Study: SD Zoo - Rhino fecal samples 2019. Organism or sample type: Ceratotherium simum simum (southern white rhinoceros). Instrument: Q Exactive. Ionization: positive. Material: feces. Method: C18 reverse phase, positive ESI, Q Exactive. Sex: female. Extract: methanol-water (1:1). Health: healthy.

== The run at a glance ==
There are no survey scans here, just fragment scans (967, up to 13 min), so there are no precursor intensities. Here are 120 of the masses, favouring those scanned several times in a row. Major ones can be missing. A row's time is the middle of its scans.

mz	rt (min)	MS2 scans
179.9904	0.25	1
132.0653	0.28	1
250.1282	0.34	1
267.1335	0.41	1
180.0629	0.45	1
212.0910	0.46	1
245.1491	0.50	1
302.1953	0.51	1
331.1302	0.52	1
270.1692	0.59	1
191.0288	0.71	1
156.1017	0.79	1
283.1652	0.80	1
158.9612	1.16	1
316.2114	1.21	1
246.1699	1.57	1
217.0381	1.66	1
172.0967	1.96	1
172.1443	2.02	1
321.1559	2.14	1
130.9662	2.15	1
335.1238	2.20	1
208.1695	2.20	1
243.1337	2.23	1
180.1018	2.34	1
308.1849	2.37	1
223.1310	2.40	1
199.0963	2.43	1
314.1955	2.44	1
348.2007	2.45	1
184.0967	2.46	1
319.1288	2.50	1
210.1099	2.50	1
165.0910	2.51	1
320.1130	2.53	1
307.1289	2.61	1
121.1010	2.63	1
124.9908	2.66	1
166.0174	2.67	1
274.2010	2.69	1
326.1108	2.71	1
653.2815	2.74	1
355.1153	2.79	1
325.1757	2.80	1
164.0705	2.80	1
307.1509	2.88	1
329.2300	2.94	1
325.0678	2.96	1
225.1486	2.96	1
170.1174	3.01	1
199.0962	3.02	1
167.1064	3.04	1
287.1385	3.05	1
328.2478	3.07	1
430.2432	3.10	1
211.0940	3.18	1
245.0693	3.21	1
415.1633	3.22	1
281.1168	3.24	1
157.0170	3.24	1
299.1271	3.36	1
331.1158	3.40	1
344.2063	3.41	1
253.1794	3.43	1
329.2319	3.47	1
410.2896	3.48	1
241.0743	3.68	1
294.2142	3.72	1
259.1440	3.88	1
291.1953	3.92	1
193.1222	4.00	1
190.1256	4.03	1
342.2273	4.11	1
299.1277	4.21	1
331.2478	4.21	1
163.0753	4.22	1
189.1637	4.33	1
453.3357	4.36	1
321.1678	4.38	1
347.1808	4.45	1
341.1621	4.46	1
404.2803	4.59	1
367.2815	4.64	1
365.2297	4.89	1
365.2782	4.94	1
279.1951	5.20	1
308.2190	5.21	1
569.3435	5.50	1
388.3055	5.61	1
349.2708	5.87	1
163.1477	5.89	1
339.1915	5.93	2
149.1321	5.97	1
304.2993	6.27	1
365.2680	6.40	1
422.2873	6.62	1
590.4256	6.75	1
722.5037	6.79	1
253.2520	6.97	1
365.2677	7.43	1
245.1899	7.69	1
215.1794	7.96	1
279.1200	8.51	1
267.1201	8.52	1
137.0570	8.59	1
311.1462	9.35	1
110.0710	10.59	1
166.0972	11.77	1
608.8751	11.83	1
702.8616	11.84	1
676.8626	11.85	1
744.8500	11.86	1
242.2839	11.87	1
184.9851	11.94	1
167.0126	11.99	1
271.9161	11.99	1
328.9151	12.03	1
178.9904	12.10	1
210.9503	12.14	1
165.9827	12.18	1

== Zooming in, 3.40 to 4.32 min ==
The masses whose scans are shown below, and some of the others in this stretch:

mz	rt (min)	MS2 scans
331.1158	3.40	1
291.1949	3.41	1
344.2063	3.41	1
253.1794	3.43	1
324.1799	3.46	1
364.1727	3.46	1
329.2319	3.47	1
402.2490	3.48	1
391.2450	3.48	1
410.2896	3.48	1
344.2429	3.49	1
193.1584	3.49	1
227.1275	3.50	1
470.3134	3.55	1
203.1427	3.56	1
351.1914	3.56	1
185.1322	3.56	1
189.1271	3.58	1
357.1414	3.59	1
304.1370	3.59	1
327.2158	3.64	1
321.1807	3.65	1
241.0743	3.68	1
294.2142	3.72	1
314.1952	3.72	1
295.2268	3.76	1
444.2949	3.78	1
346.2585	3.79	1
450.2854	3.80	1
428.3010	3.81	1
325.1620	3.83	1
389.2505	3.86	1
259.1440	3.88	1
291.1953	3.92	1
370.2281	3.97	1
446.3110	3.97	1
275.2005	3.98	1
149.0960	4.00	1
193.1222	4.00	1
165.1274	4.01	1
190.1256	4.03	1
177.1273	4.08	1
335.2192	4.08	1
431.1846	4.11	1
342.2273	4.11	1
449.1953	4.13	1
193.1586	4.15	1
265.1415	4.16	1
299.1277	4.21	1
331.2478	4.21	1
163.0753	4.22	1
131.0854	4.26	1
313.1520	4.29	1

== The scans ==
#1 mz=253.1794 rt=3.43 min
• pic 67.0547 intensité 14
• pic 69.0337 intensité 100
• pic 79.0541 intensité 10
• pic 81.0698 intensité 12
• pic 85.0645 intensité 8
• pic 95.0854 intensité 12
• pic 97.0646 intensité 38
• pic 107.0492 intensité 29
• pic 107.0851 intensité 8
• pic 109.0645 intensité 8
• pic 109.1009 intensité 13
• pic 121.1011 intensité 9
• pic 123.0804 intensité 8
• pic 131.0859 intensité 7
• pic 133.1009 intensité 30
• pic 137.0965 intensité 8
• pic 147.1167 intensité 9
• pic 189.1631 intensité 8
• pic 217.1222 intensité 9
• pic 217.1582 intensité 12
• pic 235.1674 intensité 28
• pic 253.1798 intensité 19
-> Composition C15H25O3+; not identified further. Estimated probability 0.99.
Fragment ions:
  m/z 253.1798 C15H25O3+ precursor
  m/z 217.1582 C15H21O+ (2 H2O lost)
  m/z 189.1631 C14H21+ (CH2O2 + H2O lost)
  m/z 147.1167 C11H15+
  m/z 137.0965 C9H13O+
  m/z 133.1009 C10H13+
  m/z 131.0859 C10H11+
  m/z 123.0804 C8H11O+
  m/z 121.1011 C9H13+
  m/z 109.1009 C8H13+
  m/z 109.0645 C7H9O+
  m/z 107.0851 C8H11+
  m/z 107.0492 C7H7O+
  m/z 97.0646 C6H9O+
  m/z 95.0854 C7H11+
  m/z 85.0645 C5H9O+
  m/z 81.0698 C6H9+
  m/z 79.0541 C6H7+
  m/z 69.0337 C4H5O+
  m/z 67.0547 C5H7+

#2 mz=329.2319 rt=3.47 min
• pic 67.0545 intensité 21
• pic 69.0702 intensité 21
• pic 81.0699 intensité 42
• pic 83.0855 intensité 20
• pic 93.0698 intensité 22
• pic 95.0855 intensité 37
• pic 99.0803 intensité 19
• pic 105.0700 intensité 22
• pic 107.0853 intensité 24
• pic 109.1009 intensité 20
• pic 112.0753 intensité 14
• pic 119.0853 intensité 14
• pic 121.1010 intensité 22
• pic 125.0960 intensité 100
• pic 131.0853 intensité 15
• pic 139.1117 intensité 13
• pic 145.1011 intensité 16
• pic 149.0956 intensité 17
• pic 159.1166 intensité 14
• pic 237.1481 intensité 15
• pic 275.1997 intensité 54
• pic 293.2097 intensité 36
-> Composition C18H33O5+; not identified further. Estimated probability 1.00.
Fragment ions:
  m/z 275.1997 C18H27O2+ (3 H2O lost)
  m/z 159.1166 C12H15+
  m/z 149.0956 C10H13O+
  m/z 145.1011 C11H13+
  m/z 139.1117 C9H15O+
  m/z 131.0853 C10H11+
  m/z 125.0960 C8H13O+
  m/z 121.1010 C9H13+
  m/z 119.0853 C9H11+
  m/z 109.1009 C8H13+
  m/z 107.0853 C8H11+
  m/z 105.0700 C8H9+
  m/z 99.0803 C6H11O+
  m/z 95.0855 C7H11+
  m/z 93.0698 C7H9+
  m/z 83.0855 C6H11+
  m/z 81.0699 C6H9+
  m/z 69.0702 C5H9+
  m/z 67.0545 C5H7+

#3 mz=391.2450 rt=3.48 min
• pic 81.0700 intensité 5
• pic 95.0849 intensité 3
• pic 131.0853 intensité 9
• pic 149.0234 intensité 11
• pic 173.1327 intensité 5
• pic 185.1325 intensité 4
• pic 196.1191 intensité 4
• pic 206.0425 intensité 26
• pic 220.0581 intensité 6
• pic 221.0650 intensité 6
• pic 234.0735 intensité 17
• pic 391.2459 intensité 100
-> Low-mass fragments fit 173.1327 C13H17+, 131.0853 C10H11+, 95.0849 C7H11+, 81.0700 C6H9+. No confident formula. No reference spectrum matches.

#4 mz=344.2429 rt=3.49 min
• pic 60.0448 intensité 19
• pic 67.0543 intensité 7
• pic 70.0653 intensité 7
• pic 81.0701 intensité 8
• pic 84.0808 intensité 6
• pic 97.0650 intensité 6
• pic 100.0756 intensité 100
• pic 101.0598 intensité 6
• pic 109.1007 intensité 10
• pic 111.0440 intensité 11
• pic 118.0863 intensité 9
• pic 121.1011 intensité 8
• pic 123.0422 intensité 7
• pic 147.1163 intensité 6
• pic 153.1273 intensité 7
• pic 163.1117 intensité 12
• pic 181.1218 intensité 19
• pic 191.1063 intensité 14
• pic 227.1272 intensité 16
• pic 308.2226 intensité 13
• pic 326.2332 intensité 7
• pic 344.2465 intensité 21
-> Composition C18H34NO5+; not identified further. Estimated probability 0.96.
Fragment ions:
  m/z 344.2465 C18H34NO5+ precursor
  m/z 326.2332 C18H32NO4+ (H2O lost)
  m/z 308.2226 C18H30NO3+ (2 H2O lost)
  m/z 227.1272 C12H19O4+
  m/z 181.1218 C11H17O2+
  m/z 163.1117 C11H15O+
  m/z 153.1273 C10H17O+
  m/z 147.1163 C11H15+
  m/z 121.1011 C9H13+
  m/z 118.0863 C5H12NO2+
  m/z 111.0440 C6H7O2+
  m/z 109.1007 C8H13+
  m/z 101.0598 C5H9O2+
  m/z 100.0756 C5H10NO+
  m/z 97.0650 C6H9O+
  m/z 84.0808 C5H10N+
  m/z 81.0701 C6H9+
  m/z 70.0653 C4H8N+
  m/z 67.0543 C5H7+
  m/z 60.0448 C2H6NO+

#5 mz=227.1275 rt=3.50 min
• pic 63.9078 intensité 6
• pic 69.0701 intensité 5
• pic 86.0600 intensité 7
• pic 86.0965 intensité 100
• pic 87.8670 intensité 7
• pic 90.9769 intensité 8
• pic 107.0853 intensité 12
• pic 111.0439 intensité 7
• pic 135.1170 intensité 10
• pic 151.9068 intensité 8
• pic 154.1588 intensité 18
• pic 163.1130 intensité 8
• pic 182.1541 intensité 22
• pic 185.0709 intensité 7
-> Low-mass fragments fit 135.1170 C10H15+, 111.0439 C6H7O2+, 107.0853 C8H11+, 86.0965 C5H12N+, 69.0701 C5H9+. Commonly read as 86.0965 (leucine or isoleucine immonium), though other structures fit. No confident formula. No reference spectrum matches.

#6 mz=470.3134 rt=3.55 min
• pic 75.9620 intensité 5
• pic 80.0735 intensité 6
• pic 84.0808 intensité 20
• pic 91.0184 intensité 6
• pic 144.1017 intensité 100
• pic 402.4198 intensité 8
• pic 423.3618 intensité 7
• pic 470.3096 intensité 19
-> Low-mass fragments fit 144.1017 C7H14NO2+, 84.0808 C5H10N+. Commonly read as 84.0808 (lysine or pipecolate immonium), though other structures fit. No confident formula. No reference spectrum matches.

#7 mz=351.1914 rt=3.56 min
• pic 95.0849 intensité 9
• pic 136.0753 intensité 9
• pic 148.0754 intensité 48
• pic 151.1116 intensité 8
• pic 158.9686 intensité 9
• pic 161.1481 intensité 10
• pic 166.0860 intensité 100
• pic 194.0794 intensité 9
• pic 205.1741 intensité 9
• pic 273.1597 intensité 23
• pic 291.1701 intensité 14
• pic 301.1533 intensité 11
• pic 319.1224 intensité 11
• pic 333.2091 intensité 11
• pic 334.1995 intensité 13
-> Ion formula probably C18H27N2O5+. Estimated probability 0.64.
Fragment ions:
  m/z 291.1701 C16H23N2O3+ (C2H4O2 lost)
  m/z 273.1597 C16H21N2O2+ (C2H6O3 lost)
  m/z 166.0860 C9H12NO2+
  m/z 151.1116 C10H15O+
  m/z 148.0754 C9H10NO+
  m/z 136.0753 C8H10NO+
  m/z 95.0849 C7H11+

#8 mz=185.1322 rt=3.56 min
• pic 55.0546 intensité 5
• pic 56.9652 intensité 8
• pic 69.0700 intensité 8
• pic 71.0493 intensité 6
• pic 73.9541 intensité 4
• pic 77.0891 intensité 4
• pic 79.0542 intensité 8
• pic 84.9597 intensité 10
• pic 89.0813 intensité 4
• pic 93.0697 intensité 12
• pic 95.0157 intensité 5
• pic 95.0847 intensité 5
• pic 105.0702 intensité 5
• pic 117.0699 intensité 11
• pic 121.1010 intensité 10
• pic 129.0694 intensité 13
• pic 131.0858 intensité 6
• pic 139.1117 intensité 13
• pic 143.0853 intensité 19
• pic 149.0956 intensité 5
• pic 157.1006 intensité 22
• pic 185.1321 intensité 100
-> Ion formula probably C14H17+. A better scan would help confirm this. Estimated probability 0.73.
Fragment ions:
  m/z 185.1321 C14H17+ precursor
  m/z 157.1006 C12H13+ (C2H4 lost)
  m/z 143.0853 C11H11+ (C3H6 lost)
  m/z 131.0858 C10H11+ (C4H6 lost)
  m/z 129.0694 C10H9+ (C4H8 lost)
  m/z 121.1010 C9H13+ (C5H4 lost)
  m/z 117.0699 C9H9+ (C5H8 lost)
  m/z 105.0702 C8H9+ (C6H8 lost)
  m/z 95.0847 C7H11+ (C7H6 lost)
  m/z 93.0697 C7H9+ (C7H8 lost)
  m/z 79.0542 C6H7+
  m/z 69.0700 C5H9+
  m/z 55.0546 C4H7+

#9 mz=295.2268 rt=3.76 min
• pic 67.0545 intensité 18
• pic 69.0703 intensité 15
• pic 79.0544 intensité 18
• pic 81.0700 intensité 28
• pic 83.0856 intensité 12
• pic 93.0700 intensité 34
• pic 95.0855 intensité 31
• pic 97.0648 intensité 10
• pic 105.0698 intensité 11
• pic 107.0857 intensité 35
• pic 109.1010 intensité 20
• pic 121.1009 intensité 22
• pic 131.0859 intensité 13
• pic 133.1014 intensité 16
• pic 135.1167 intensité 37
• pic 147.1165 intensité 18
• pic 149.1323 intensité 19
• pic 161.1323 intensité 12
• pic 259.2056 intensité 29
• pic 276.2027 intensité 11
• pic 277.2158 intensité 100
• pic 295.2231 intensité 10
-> Composition C18H31O3+; not identified further. Estimated probability 1.00.
Fragment ions:
  m/z 295.2231 C18H31O3+ precursor
  m/z 277.2158 C18H29O2+ (H2O lost)
  m/z 259.2056 C18H27O+ (2 H2O lost)
  m/z 161.1323 C12H17+
  m/z 149.1323 C11H17+
  m/z 147.1165 C11H15+
  m/z 135.1167 C10H15+
  m/z 133.1014 C10H13+
  m/z 131.0859 C10H11+
  m/z 121.1009 C9H13+
  m/z 109.1010 C8H13+
  m/z 107.0857 C8H11+
  m/z 105.0698 C8H9+
  m/z 97.0648 C6H9O+
  m/z 95.0855 C7H11+
  m/z 93.0700 C7H9+
  m/z 83.0856 C6H11+
  m/z 81.0700 C6H9+
  m/z 79.0544 C6H7+
  m/z 69.0703 C5H9+
  m/z 67.0545 C5H7+

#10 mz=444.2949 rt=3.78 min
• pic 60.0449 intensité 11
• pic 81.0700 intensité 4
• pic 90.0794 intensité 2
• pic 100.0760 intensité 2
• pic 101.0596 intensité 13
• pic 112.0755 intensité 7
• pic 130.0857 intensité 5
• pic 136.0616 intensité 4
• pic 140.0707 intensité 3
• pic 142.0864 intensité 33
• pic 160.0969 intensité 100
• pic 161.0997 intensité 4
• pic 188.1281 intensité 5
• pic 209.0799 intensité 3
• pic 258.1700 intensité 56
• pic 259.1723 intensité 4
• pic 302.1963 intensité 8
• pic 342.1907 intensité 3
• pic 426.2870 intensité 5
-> Ion formula probably C23H42NO7+. Estimated probability 0.82.
Fragment ions:
  m/z 302.1963 C15H28NO5+
  m/z 258.1700 C13H24NO4+
  m/z 188.1281 C9H18NO3+
  m/z 160.0969 C7H14NO3+
  m/z 142.0864 C7H12NO2+
  m/z 130.0857 C6H12NO2+
  m/z 112.0755 C6H10NO+
  m/z 101.0596 C5H9O2+
  m/z 60.0449 C2H6NO+

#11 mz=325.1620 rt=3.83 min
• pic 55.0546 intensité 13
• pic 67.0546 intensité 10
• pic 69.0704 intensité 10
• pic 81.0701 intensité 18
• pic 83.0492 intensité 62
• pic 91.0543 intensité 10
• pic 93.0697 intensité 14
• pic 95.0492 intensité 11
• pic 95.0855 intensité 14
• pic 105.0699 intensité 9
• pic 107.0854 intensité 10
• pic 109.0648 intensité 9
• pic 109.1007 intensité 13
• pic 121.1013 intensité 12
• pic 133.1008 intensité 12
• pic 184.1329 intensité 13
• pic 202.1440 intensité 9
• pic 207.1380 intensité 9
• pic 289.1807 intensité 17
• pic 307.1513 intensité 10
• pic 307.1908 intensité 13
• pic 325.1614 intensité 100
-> Ion formula probably C15H26NaO6+. Estimated probability 0.55.
Fragment ions:
  m/z 325.1614 C15H26NaO6+ precursor
  m/z 307.1513 C15H24NaO5+ (H2O lost)
  m/z 207.1380 C13H19O2+
  m/z 133.1008 C10H13+
  m/z 121.1013 C9H13+
  m/z 109.1007 C8H13+
  m/z 109.0648 C7H9O+
  m/z 107.0854 C8H11+
  m/z 105.0699 C8H9+
  m/z 95.0855 C7H11+
  m/z 95.0492 C6H7O+
  m/z 93.0697 C7H9+
  m/z 91.0543 C7H7+
  m/z 83.0492 C5H7O+
  m/z 81.0701 C6H9+
  m/z 69.0704 C5H9+
  m/z 67.0546 C5H7+
  m/z 55.0546 C4H7+

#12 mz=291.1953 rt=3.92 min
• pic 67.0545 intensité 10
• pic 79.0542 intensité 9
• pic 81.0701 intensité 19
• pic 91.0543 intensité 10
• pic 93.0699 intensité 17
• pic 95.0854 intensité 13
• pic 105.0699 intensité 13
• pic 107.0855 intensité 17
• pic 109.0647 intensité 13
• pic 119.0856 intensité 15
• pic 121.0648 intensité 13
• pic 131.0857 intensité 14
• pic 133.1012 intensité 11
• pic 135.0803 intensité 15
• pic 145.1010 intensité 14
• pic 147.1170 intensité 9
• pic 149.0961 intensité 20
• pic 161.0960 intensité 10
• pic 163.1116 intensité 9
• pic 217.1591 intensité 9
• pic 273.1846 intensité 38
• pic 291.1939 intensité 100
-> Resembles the [M+H-2H2O]+ spectrum of FA 18:2;O3 (m/z 293.2111); the precursor differs by -H2. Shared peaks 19, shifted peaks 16. That gives C18H27O3+. The formula is firmer than the structure.
Fragment ions:
  m/z 291.1939 C18H27O3+ precursor
  m/z 273.1846 C18H25O2+ (H2O lost)
  m/z 163.1116 C11H15O+
  m/z 161.0960 C11H13O+
  m/z 149.0961 C10H13O+
  m/z 147.1170 C11H15+
  m/z 145.1010 C11H13+
  m/z 135.0803 C9H11O+
  m/z 133.1012 C10H13+
  m/z 131.0857 C10H11+
  m/z 121.0648 C8H9O+
  m/z 119.0856 C9H11+
  m/z 109.0647 C7H9O+
  m/z 107.0855 C8H11+
  m/z 105.0699 C8H9+
  m/z 95.0854 C7H11+
  m/z 93.0699 C7H9+
  m/z 91.0543 C7H7+
  m/z 81.0701 C6H9+
  m/z 79.0542 C6H7+
  m/z 67.0545 C5H7+

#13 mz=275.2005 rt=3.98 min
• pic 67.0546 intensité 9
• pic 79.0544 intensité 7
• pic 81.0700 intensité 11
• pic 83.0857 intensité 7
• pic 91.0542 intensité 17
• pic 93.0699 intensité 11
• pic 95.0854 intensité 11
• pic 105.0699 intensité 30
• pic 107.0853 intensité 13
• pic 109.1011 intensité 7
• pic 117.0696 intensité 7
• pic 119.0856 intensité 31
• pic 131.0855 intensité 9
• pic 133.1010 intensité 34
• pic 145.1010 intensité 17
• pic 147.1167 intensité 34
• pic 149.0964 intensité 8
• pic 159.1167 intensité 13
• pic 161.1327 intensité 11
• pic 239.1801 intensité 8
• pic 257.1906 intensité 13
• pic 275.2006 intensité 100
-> Composition C18H27O2+; not identified further. Estimated probability 1.00. Likely class: Fatty Acyls.
Fragment ions:
  m/z 275.2006 C18H27O2+ precursor
  m/z 257.1906 C18H25O+ (H2O lost)
  m/z 239.1801 C18H23+ (2 H2O lost)
  m/z 161.1327 C12H17+
  m/z 159.1167 C12H15+
  m/z 149.0964 C10H13O+
  m/z 147.1167 C11H15+
  m/z 145.1010 C11H13+
  m/z 133.1010 C10H13+
  m/z 131.0855 C10H11+
  m/z 119.0856 C9H11+
  m/z 117.0696 C9H9+
  m/z 109.1011 C8H13+
  m/z 107.0853 C8H11+
  m/z 105.0699 C8H9+
  m/z 95.0854 C7H11+
  m/z 93.0699 C7H9+
  m/z 91.0542 C7H7+
  m/z 83.0857 C6H11+
  m/z 81.0700 C6H9+
  m/z 79.0544 C6H7+
  m/z 67.0546 C5H7+

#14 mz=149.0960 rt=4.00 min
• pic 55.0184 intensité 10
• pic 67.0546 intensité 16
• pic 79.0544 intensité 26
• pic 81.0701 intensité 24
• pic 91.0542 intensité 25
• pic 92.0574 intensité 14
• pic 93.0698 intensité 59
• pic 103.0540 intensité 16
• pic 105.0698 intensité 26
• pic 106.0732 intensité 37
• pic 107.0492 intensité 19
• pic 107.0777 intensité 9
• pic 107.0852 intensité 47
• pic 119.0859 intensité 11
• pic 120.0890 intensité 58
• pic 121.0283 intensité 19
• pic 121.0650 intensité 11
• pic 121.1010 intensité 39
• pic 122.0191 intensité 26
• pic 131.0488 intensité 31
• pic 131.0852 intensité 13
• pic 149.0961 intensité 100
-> Composition C10H13O+; not identified further. Estimated probability 1.00.
Fragment ions:
  m/z 149.0961 C10H13O+ precursor
  m/z 131.0852 C10H11+ (H2O lost)
  m/z 121.1010 C9H13+ (CO lost)
  m/z 121.0650 C8H9O+ (C2H4 lost)
  m/z 119.0859 C9H11+ (CH2O lost)
  m/z 107.0852 C8H11+ (C2H2O lost)
  m/z 107.0492 C7H7O+ (C3H6 lost)
  m/z 105.0698 C8H9+ (C2H4O lost)
  m/z 103.0540 C8H7+ (C2H6O lost)
  m/z 93.0698 C7H9+ (C3H4O lost)
  m/z 91.0542 C7H7+ (C3H6O lost)
  m/z 81.0701 C6H9+ (C4H4O lost)
  m/z 79.0544 C6H7+ (C4H6O lost)
  m/z 67.0546 C5H7+ (C5H6O lost)
  m/z 55.0184 C3H3O+ (C7H10 lost)

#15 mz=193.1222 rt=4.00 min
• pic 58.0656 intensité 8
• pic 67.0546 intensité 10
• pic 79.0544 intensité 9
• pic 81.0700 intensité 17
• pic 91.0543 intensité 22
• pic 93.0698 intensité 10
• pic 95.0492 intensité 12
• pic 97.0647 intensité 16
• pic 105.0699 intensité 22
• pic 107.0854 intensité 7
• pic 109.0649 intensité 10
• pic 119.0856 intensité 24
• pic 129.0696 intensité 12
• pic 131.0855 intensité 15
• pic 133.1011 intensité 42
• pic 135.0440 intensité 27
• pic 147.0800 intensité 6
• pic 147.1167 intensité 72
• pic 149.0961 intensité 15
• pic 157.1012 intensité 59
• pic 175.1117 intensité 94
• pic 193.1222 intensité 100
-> Composition C12H17O2+; not identified further. Estimated probability 1.00.
Fragment ions:
  m/z 193.1222 C12H17O2+ precursor
  m/z 175.1117 C12H15O+ (H2O lost)
  m/z 157.1012 C12H13+ (2 H2O lost)
  m/z 149.0961 C10H13O+ (C2H4O lost)
  m/z 147.1167 C11H15+ (CH2O2 lost)
  m/z 147.0800 C10H11O+ (C2H6O lost)
  m/z 135.0440 C8H7O2+ (C4H10 lost)
  m/z 133.1011 C10H13+ (C2H4O2 lost)
  m/z 131.0855 C10H11+ (C2H6O2 lost)
  m/z 129.0696 C10H9+
  m/z 119.0856 C9H11+ (C3H6O2 lost)
  m/z 109.0649 C7H9O+ (C5H8O lost)
  m/z 107.0854 C8H11+ (C4H6O2 lost)
  m/z 105.0699 C8H9+ (C4H8O2 lost)
  m/z 97.0647 C6H9O+ (C6H8O lost)
  m/z 95.0492 C6H7O+ (C6H10O lost)
  m/z 93.0698 C7H9+
  m/z 91.0543 C7H7+
  m/z 81.0700 C6H9+
  m/z 79.0544 C6H7+
  m/z 67.0546 C5H7+

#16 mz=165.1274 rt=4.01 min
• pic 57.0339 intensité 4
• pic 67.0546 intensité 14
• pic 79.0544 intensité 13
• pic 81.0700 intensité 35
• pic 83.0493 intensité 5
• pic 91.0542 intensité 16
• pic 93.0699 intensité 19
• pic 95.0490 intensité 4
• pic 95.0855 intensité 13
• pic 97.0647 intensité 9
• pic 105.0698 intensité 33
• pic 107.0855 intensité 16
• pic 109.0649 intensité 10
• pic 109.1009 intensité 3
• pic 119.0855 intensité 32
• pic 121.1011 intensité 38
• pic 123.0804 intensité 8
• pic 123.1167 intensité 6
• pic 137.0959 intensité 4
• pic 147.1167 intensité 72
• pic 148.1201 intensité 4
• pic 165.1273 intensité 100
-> Composition C11H17O+; not identified further. Estimated probability 1.00. Likely class: Organooxygen compounds.
Fragment ions:
  m/z 165.1273 C11H17O+ precursor
  m/z 147.1167 C11H15+ (H2O lost)
  m/z 137.0959 C9H13O+ (C2H4 lost)
  m/z 123.1167 C9H15+ (C2H2O lost)
  m/z 123.0804 C8H11O+ (C3H6 lost)
  m/z 121.1011 C9H13+ (C2H4O lost)
  m/z 119.0855 C9H11+ (C2H6O lost)
  m/z 109.1009 C8H13+ (C3H4O lost)
  m/z 109.0649 C7H9O+ (C4H8 lost)
  m/z 107.0855 C8H11+ (C3H6O lost)
  m/z 105.0698 C8H9+ (C3H8O lost)
  m/z 97.0647 C6H9O+ (C5H8 lost)
  m/z 95.0855 C7H11+ (C4H6O lost)
  m/z 95.0490 C6H7O+ (C5H10 lost)
  m/z 93.0699 C7H9+ (C4H8O lost)
  m/z 91.0542 C7H7+ (C4H10O lost)
  m/z 83.0493 C5H7O+ (C6H10 lost)
  m/z 81.0700 C6H9+ (C5H8O lost)
  m/z 79.0544 C6H7+ (C5H10O lost)
  m/z 67.0546 C5H7+ (C6H10O lost)
  m/z 57.0339 C3H5O+

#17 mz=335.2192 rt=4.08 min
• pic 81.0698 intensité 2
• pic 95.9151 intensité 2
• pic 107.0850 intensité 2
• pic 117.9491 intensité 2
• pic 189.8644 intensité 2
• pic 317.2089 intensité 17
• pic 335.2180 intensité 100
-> Composition C18H32NaO4+; not identified further. Estimated probability 0.91.
Fragment ions:
  m/z 335.2180 C18H32NaO4+ precursor
  m/z 317.2089 C18H30NaO3+ (H2O lost)
  m/z 107.0850 C8H11+
  m/z 81.0698 C6H9+

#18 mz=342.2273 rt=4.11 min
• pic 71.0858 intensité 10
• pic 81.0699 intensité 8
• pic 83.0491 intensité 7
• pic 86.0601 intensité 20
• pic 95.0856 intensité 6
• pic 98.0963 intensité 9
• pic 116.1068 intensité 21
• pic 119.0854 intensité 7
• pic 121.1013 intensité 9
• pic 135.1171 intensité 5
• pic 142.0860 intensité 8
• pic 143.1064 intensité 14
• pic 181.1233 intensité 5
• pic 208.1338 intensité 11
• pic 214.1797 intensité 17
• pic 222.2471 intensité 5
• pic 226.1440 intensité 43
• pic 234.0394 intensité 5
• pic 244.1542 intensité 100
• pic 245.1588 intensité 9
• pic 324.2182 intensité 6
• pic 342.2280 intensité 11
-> Ion formula probably C18H32NO5+. Estimated probability 0.82.
Fragment ions:
  m/z 342.2280 C18H32NO5+ precursor
  m/z 244.1542 C12H22NO4+ (C6H10O lost)
  m/z 226.1440 C12H20NO3+
  m/z 214.1797 C12H24NO2+
  m/z 208.1338 C12H18NO2+
  m/z 143.1064 C8H15O2+
  m/z 142.0860 C7H12NO2+
  m/z 135.1171 C10H15+
  m/z 121.1013 C9H13+
  m/z 119.0854 C9H11+
  m/z 116.1068 C6H14NO+
  m/z 98.0963 C6H12N+
  m/z 95.0856 C7H11+
  m/z 86.0601 C4H8NO+
  m/z 83.0491 C5H7O+
  m/z 81.0699 C6H9+
  m/z 71.0858 C5H11+

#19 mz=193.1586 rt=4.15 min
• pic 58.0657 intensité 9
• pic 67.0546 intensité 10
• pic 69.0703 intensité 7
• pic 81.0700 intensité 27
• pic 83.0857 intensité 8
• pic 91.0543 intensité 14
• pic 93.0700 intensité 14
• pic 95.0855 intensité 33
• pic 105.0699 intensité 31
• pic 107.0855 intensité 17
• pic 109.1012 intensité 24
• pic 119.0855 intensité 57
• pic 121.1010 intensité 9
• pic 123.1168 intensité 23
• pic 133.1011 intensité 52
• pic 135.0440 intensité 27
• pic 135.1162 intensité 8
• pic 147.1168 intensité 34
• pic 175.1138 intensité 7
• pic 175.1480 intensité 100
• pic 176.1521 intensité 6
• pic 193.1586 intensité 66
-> Composition C13H21O+; not identified further. Estimated probability 0.99.
Fragment ions:
  m/z 193.1586 C13H21O+ precursor
  m/z 175.1480 C13H19+ (H2O lost)
  m/z 147.1168 C11H15+ (C2H6O lost)
  m/z 135.1162 C10H15+ (C3H6O lost)
  m/z 133.1011 C10H13+ (C3H8O lost)
  m/z 123.1168 C9H15+ (C4H6O lost)
  m/z 121.1010 C9H13+ (C4H8O lost)
  m/z 119.0855 C9H11+ (C4H10O lost)
  m/z 109.1012 C8H13+ (C5H8O lost)
  m/z 107.0855 C8H11+ (C5H10O lost)
  m/z 105.0699 C8H9+ (C5H12O lost)
  m/z 95.0855 C7H11+ (C6H10O lost)
  m/z 93.0700 C7H9+
  m/z 91.0543 C7H7+
  m/z 83.0857 C6H11+
  m/z 81.0700 C6H9+
  m/z 69.0703 C5H9+
  m/z 67.0546 C5H7+

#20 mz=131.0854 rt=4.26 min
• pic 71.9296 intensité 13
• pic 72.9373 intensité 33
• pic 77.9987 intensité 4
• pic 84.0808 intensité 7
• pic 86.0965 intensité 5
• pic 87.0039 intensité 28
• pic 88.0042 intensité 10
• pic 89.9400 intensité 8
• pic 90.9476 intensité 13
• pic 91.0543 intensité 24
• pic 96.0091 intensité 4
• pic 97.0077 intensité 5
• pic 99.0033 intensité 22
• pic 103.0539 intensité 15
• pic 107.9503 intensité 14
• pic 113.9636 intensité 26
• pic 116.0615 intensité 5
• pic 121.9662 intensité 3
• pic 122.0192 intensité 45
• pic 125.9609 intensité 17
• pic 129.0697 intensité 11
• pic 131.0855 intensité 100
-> Precursor loses C2H4 to 103.0539. Low-mass fragments fit 129.0697 C10H9+, 103.0539 C8H7+, 91.0543 C7H7+. Commonly read as 91.0543 (benzyl or tropylium), though other structures fit. No confident formula. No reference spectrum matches.

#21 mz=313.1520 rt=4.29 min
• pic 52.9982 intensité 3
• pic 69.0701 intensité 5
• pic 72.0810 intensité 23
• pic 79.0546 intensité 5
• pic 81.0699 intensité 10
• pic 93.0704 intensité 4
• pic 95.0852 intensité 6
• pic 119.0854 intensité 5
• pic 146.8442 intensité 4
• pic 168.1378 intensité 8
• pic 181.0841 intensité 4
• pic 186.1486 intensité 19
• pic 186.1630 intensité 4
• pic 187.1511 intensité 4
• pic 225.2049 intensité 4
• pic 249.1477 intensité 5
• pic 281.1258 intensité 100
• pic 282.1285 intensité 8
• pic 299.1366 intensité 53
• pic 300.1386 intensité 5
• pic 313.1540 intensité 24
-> Ion formula probably C16H22N2NaO3+. A better scan would help confirm this. Estimated probability 0.70.
Fragment ions:
  m/z 313.1540 C16H22N2NaO3+ precursor
  m/z 299.1366 C15H20N2NaO3+ (CH2 lost)
  m/z 281.1258 C15H18N2NaO2+ (CH4O lost)
  m/z 249.1477 C15H21O3+ (CHN2Na lost)
  m/z 186.1486 C10H20NO2+
  m/z 168.1378 C10H18NO+
  m/z 119.0854 C9H11+
  m/z 95.0852 C7H11+
  m/z 81.0699 C6H9+
  m/z 79.0546 C6H7+
  m/z 72.0810 C4H10N+
  m/z 69.0701 C5H9+

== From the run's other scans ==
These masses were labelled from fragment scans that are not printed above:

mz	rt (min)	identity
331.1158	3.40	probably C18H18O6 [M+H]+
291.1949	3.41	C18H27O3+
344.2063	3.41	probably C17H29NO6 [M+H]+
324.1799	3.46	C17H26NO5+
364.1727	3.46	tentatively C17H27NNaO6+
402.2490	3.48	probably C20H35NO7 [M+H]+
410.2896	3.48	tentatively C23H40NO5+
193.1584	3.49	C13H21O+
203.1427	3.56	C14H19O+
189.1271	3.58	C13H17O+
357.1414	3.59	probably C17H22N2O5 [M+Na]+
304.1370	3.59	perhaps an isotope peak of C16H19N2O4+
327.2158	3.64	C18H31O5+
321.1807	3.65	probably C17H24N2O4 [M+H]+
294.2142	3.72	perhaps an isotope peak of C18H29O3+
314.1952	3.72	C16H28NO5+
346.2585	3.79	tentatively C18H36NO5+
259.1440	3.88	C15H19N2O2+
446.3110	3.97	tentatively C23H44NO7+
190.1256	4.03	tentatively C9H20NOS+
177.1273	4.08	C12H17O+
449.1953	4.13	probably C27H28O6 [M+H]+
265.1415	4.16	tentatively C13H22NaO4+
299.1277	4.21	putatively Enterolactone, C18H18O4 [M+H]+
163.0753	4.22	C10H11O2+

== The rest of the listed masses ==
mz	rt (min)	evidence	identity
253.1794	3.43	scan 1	C15H25O3+
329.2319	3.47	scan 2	C18H33O5+
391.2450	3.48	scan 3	unlabelled
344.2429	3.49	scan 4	C18H34NO5+
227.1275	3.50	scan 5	unlabelled
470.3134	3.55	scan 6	unlabelled
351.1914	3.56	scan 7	tentatively C18H27N2O5+
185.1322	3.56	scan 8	tentatively C14H17+
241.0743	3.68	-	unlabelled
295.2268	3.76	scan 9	C18H31O3+
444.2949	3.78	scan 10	tentatively C23H42NO7+
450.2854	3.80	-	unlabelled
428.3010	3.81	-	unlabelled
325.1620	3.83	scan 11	tentatively C15H26NaO6+
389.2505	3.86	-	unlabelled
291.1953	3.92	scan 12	C18H27O3+
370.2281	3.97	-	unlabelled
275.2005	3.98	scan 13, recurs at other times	C18H27O2+ (perhaps background, or a peak's tail)
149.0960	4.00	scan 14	C10H13O+
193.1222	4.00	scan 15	C12H17O2+
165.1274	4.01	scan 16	C11H17O+
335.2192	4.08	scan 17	C18H32NaO4+
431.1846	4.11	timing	probably [M+H-H2O]+ of the molecule that gives 449.1953 (C27H28O6)
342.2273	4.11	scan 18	tentatively C18H32NO5+
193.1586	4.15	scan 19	C13H21O+
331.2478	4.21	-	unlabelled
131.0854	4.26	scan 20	unlabelled
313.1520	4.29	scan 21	tentatively C16H22N2NaO3+

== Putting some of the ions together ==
- At 4.13 min, 2 masses probably come from one molecule, C27H28O6: 449.1953 [M+H]+ and 431.1846 [M+H-H2O]+.